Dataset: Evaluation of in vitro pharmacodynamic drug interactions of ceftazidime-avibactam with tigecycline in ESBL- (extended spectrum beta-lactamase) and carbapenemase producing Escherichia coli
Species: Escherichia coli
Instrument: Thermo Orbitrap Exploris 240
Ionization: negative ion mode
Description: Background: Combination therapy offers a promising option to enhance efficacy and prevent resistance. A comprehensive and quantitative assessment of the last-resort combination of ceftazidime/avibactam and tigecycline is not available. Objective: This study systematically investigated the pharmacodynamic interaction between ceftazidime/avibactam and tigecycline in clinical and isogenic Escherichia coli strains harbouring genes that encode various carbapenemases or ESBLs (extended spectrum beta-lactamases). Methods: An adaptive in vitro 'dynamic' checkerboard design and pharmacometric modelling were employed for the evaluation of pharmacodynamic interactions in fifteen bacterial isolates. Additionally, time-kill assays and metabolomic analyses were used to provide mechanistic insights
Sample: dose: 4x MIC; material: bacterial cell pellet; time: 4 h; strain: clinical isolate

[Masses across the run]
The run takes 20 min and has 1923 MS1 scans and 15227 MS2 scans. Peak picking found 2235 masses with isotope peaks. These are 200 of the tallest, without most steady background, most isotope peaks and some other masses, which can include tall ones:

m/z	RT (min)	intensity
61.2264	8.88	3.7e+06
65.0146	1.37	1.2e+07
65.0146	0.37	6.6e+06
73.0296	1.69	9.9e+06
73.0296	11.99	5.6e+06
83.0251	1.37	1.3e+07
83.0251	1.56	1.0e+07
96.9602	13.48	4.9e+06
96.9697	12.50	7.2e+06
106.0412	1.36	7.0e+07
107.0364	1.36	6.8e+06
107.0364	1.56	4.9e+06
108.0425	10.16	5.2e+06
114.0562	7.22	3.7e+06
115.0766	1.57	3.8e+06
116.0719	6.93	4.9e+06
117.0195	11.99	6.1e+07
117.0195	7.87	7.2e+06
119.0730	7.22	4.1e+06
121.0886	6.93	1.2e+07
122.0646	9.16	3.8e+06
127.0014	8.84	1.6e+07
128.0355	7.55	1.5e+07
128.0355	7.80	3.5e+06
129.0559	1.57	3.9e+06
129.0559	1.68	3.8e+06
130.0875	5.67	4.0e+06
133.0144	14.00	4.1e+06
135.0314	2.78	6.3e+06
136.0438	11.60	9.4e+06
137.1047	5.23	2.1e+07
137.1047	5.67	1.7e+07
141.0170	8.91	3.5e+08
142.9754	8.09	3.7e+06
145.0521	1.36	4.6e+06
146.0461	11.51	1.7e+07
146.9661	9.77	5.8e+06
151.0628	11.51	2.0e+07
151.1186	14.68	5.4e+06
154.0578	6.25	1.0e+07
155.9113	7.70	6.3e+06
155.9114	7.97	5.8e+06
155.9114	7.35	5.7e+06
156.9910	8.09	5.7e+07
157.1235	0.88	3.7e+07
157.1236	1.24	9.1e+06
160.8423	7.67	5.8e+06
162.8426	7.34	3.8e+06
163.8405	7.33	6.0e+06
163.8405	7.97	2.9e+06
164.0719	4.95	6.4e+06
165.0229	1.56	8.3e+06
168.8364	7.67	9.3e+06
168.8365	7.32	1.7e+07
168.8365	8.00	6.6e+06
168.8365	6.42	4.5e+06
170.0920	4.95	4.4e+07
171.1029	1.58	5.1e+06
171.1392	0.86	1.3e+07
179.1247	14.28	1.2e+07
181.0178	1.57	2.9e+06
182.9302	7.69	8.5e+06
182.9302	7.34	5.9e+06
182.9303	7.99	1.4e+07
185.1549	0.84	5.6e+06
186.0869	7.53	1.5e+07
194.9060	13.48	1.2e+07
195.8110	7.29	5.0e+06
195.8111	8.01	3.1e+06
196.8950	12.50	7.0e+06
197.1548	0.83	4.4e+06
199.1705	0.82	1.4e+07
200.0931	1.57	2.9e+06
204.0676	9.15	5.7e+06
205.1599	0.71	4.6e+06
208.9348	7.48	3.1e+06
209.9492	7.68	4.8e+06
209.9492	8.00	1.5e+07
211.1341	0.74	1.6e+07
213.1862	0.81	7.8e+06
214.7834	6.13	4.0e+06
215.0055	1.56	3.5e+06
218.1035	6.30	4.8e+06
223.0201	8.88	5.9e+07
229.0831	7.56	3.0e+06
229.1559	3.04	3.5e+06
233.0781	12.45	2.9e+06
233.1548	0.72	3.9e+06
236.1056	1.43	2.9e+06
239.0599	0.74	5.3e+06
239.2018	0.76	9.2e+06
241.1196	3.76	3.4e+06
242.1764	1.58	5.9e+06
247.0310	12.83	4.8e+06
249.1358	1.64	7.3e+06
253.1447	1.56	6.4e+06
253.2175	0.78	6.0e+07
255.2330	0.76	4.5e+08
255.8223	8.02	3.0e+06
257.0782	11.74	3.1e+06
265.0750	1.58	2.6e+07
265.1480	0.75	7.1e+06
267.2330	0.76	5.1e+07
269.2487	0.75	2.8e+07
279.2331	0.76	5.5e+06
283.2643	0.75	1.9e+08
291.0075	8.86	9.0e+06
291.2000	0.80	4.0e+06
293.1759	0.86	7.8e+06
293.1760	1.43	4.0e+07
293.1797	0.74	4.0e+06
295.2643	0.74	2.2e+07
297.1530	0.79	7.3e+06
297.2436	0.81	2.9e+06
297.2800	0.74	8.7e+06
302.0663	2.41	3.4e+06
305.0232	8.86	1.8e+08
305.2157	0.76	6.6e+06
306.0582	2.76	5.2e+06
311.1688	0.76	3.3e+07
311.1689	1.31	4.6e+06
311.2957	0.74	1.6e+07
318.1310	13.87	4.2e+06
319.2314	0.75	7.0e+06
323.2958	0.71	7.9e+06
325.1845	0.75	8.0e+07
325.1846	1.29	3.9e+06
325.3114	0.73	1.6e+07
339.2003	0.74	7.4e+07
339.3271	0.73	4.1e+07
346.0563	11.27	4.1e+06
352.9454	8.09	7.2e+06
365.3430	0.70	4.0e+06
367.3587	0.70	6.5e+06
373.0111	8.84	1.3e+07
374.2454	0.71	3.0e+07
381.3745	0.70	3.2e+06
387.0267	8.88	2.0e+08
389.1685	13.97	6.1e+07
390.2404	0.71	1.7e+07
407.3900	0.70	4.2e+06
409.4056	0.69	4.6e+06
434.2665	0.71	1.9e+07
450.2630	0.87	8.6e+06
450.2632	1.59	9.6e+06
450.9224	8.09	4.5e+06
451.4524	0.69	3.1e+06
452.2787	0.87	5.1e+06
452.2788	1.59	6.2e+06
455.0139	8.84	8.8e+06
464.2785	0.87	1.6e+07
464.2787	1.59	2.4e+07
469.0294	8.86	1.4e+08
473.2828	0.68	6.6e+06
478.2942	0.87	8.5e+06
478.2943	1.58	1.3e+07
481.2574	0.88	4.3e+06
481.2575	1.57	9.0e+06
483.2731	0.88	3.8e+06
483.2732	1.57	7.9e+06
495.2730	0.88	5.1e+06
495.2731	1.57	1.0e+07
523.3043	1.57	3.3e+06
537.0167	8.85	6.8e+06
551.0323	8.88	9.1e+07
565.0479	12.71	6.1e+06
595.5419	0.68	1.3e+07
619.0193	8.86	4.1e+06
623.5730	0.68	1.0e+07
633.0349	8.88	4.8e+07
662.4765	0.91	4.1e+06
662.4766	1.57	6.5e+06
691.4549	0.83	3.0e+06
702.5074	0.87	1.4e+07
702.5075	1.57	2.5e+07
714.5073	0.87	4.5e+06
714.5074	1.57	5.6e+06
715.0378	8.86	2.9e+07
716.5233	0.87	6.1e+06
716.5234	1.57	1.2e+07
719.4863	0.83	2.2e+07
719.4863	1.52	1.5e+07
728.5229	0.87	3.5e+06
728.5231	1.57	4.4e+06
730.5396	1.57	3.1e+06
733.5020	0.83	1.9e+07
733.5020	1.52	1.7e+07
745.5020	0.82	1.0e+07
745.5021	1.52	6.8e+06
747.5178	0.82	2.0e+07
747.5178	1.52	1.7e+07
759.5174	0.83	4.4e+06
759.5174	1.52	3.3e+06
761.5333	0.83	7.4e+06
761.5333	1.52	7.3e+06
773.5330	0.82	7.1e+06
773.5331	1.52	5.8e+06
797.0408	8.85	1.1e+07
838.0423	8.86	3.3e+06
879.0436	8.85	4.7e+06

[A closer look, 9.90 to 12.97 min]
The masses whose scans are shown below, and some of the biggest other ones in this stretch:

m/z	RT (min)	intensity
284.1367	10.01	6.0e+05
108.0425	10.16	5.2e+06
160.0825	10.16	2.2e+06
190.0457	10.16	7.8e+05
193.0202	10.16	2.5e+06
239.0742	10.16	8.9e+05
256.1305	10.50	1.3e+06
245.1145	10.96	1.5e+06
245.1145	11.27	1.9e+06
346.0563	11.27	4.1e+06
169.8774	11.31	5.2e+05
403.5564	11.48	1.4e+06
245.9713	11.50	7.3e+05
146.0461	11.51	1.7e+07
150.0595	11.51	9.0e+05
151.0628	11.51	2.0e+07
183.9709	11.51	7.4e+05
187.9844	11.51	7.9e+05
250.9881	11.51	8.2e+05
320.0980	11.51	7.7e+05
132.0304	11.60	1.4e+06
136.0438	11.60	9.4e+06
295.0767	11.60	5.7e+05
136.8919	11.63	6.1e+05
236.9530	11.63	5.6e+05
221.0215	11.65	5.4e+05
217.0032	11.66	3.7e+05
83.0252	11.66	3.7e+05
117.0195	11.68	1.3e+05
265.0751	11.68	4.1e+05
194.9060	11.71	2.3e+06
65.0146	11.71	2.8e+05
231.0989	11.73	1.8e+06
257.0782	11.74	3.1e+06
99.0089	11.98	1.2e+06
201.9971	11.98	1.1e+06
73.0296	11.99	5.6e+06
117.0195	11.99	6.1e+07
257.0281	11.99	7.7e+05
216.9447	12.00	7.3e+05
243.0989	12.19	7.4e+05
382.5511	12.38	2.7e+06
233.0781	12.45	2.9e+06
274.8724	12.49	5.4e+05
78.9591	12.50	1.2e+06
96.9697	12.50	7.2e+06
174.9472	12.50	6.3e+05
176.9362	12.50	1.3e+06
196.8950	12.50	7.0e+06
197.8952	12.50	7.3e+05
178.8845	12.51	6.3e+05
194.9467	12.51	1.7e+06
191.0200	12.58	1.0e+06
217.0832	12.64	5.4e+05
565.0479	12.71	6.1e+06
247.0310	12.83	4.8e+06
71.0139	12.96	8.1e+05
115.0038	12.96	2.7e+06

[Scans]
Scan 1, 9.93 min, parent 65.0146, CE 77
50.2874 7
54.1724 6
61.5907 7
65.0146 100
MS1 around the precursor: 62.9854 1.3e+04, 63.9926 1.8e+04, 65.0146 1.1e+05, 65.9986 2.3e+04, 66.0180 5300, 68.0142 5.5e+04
Ion formula C3HN2-; adduct and structure open. A better scan would help confirm this.

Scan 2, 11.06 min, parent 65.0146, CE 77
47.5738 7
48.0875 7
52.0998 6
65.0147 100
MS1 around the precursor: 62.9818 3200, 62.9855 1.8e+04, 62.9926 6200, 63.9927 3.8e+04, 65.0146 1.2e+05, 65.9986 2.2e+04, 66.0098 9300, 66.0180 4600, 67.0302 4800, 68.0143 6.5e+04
Ion formula C3HN2-; adduct and structure open. A better scan would help confirm this.

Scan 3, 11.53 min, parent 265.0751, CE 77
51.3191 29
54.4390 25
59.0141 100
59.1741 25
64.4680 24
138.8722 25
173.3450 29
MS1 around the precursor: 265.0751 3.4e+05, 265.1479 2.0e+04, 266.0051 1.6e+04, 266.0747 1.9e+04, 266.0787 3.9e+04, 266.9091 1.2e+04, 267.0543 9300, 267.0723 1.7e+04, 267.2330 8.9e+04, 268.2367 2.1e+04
Best ion formula, uncertain: C10H17O6S-. A better scan would help confirm this. Some main peaks are unassigned, so the spectrum may be mixed.

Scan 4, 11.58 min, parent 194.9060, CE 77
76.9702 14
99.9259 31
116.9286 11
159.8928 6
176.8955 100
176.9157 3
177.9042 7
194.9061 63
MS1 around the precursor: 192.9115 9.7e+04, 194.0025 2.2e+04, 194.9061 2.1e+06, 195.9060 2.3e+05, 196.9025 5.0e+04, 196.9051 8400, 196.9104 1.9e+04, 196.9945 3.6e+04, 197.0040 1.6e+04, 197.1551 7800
Reads as inorganic or metal-containing ion.

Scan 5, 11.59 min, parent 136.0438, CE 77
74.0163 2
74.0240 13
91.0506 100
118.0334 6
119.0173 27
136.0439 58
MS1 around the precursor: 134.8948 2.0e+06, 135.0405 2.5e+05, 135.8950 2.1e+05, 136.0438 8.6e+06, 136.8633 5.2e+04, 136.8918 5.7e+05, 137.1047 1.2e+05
Best ion formula, uncertain: C4H10NO2S-. Some main peaks are unassigned, so the spectrum may be mixed.

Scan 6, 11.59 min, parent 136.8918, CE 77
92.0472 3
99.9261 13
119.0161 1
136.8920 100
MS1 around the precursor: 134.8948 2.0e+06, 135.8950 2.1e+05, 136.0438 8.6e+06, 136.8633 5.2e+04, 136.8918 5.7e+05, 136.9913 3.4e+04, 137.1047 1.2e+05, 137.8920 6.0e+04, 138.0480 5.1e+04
Reads as inorganic or metal-containing ion. A better scan would help confirm this.

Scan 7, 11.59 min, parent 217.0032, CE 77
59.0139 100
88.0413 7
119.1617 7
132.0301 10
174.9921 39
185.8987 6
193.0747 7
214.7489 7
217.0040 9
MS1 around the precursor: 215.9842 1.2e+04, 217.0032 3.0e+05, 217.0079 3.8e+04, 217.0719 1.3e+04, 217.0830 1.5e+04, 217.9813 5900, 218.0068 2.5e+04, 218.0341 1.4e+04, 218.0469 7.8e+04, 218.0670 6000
Mass differences fit C2H2O to 174.9921.

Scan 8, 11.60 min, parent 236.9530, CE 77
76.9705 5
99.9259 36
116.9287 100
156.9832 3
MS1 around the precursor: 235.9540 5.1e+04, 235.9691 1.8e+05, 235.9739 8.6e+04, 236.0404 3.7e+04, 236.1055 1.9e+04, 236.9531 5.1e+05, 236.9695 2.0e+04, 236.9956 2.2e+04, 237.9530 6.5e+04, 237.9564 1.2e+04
Reads as inorganic or metal-containing ion. A better scan would help confirm this.

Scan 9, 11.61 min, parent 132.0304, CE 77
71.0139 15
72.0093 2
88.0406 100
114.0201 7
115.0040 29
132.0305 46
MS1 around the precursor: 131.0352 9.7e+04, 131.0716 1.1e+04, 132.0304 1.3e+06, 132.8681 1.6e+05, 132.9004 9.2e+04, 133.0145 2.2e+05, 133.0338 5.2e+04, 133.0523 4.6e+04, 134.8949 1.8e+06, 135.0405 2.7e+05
Aspartic acid, NC(CC(=O)O)C(=O)O; C4H7NO4, [M-H]-. No standard was run. Likely class: Carboxylic acids and derivatives.
Chance of each structure for C4H7NO4 [M-H]-:
  Aspartic acid, NC(CC(=O)O)C(=O)O 0.97
  none of these 0.03

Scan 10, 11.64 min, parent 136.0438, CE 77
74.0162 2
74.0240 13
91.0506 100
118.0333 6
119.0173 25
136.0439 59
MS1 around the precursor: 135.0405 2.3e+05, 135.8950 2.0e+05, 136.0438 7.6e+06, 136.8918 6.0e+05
Best ion formula, uncertain: C4H10NO2S-. Some main peaks are unassigned, so the spectrum may be mixed.

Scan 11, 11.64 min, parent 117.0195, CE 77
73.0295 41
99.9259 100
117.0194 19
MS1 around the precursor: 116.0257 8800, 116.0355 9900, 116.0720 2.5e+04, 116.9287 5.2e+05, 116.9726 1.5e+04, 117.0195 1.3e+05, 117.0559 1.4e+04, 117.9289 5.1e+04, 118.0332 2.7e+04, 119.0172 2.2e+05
Ion formula C4H5O4-; adduct and structure open. The spectrum may be mixed.

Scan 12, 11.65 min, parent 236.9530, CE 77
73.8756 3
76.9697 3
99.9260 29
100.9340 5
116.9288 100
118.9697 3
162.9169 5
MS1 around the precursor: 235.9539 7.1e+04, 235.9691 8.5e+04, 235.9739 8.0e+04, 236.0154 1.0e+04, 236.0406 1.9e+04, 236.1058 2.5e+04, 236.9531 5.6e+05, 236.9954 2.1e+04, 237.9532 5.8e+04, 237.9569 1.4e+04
Reads as inorganic or metal-containing ion. A better scan would help confirm this.

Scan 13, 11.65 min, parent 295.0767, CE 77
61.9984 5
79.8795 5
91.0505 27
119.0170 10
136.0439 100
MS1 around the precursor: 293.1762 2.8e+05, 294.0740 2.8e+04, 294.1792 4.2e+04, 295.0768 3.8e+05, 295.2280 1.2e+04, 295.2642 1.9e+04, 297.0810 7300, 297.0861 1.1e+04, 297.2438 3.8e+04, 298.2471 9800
Ranked ion formulas (unconfirmed): C13H15N2O4S-, score 0.09.

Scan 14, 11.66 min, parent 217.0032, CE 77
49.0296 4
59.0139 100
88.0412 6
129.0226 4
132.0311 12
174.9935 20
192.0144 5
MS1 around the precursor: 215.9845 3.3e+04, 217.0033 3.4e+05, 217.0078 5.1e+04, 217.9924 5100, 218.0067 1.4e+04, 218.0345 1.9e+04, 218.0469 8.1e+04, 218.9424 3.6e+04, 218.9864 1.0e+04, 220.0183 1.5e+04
Ranked ion formulas (unconfirmed): C4H11O6P2-, score 0.36. Mass differences fit C2H2O to 174.9935.

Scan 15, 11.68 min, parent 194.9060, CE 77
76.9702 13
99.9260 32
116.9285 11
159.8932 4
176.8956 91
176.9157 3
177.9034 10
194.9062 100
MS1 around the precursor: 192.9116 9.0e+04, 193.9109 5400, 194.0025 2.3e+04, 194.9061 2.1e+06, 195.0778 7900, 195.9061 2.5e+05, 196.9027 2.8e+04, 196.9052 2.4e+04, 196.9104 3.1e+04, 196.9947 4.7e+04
Reads as inorganic or metal-containing ion.

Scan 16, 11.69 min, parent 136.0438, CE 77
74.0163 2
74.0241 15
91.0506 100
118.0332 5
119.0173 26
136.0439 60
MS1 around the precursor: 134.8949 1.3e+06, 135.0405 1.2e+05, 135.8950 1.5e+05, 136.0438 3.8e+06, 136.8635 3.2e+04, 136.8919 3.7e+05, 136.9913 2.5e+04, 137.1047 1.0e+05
Best ion formula, uncertain: C4H10NO2S-.

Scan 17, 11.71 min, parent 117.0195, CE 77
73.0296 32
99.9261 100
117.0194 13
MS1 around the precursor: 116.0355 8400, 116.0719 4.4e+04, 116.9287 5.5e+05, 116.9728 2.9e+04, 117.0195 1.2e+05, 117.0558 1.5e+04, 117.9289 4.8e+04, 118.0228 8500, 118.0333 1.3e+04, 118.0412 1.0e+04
Ion formula C4H5O4-; adduct and structure open. The spectrum may be mixed.

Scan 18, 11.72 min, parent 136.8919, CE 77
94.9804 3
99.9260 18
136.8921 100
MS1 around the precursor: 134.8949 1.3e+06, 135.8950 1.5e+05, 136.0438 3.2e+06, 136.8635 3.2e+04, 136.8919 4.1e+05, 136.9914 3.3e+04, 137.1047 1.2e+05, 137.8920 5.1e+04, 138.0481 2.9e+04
Reads as inorganic or metal-containing ion. A better scan would help confirm this.

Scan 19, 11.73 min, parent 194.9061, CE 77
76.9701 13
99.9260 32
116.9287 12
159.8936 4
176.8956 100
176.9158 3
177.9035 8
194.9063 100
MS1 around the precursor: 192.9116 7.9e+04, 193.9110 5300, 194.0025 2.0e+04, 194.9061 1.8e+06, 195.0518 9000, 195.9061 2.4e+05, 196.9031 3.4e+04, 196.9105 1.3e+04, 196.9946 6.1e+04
Reads as inorganic or metal-containing ion.

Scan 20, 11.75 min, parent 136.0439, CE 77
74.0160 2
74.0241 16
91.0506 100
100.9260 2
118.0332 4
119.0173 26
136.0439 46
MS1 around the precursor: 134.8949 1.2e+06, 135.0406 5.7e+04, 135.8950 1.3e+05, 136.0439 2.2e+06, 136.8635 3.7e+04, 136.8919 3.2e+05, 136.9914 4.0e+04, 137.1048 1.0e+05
Best ion formula, uncertain: C4H10NO2S-.

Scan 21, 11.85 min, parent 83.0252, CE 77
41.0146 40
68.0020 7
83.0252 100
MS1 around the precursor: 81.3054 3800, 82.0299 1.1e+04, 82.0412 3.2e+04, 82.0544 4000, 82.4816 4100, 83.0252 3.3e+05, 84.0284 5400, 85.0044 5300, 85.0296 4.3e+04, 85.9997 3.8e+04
Ion C3H3N2O-, likely [M-H]- of C3H4N2O; structure open.
Chance of each structure for C3H4N2O [M-H]-:
  N-cyanoacetamide, CC(=O)NC#N 0.39
  none of these 0.61

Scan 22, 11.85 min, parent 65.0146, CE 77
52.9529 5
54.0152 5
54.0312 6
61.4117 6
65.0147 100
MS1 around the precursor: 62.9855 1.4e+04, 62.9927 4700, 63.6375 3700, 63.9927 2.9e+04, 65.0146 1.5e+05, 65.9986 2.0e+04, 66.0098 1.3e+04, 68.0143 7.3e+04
Ion formula C3HN2-; adduct and structure open.

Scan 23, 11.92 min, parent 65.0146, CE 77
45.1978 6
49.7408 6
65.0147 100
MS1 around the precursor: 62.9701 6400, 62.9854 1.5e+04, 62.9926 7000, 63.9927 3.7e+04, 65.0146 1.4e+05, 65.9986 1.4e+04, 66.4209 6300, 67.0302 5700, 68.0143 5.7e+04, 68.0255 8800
Best ion formula, uncertain: C3HN2-. A better scan would help confirm this.

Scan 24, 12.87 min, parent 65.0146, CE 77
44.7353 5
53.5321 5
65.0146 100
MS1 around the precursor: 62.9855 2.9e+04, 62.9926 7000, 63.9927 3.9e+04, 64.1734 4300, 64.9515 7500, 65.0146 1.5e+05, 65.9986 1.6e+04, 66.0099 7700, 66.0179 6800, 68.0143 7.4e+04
Best ion formula, uncertain: C3HN2-. A better scan would help confirm this.

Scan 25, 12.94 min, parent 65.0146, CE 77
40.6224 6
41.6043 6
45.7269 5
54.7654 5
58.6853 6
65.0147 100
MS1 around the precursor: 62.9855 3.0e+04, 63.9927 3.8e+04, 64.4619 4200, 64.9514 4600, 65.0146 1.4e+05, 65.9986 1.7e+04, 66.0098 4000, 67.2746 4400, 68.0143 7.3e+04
Ion formula C3HN2-; adduct and structure open. A better scan would help confirm this.

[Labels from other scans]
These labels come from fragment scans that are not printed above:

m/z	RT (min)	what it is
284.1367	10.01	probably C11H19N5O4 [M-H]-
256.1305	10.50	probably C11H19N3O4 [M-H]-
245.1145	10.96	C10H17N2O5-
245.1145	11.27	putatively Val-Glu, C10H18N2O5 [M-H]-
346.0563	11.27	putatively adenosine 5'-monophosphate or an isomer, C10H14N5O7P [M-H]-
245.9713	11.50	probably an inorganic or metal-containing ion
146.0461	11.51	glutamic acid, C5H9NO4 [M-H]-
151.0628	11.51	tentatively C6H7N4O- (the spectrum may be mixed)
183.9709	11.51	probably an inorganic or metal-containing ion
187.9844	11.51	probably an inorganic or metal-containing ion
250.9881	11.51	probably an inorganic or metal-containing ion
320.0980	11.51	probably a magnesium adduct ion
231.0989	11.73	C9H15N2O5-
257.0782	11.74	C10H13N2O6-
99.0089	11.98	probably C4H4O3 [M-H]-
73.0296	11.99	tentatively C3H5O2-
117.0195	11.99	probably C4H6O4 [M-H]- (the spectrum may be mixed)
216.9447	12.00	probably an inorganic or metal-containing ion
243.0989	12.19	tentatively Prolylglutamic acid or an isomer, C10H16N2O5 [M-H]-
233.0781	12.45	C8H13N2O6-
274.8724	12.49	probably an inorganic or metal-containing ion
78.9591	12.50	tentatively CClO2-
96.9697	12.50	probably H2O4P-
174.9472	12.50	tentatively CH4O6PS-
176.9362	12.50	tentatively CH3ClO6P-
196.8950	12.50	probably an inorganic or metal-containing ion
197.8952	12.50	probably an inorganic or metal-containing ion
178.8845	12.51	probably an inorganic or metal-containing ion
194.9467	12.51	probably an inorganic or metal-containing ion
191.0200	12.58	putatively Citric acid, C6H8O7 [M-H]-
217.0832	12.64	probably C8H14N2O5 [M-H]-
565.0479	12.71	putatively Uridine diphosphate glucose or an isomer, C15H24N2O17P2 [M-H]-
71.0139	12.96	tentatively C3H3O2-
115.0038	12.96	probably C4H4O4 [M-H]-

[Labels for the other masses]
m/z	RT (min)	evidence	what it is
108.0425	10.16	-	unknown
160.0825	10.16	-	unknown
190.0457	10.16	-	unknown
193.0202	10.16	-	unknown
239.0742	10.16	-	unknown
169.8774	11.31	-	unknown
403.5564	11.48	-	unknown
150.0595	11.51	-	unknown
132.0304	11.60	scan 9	Aspartic acid, C4H7NO4 [M-H]-
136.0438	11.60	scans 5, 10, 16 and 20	tentatively C4H10NO2S- (the spectrum may be mixed)
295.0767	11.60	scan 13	unknown
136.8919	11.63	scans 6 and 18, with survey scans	probably an isotope peak of 134.8948
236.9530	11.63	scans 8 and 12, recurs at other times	probably an inorganic or metal-containing ion (perhaps background, or a peak's tail)
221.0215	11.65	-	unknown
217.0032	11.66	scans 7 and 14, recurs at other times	unknown (perhaps background, or a peak's tail)
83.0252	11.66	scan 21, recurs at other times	probably C3H4N2O [M-H]- (perhaps background, or a peak's tail)
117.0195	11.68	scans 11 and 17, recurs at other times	probably C4H5O4- (the spectrum may be mixed) (perhaps background, or a peak's tail)
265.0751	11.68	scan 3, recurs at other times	tentatively C10H17O6S- (the spectrum may be mixed) (perhaps background, or a peak's tail)
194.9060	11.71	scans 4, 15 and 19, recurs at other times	probably an inorganic or metal-containing ion (perhaps background, or a peak's tail)
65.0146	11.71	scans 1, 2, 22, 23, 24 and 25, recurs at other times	probably C3HN2- (perhaps background, or a peak's tail)
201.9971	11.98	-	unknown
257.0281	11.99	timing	probably [2M+Na-2H]- of the molecule that gives 117.0195 (C4H6O4)
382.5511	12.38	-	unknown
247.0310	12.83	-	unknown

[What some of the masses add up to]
- At 11.99 min, 2 masses probably come from one molecule, C4H6O4: 117.0195 [M-H]- and 257.0281 [2M+Na-2H]-.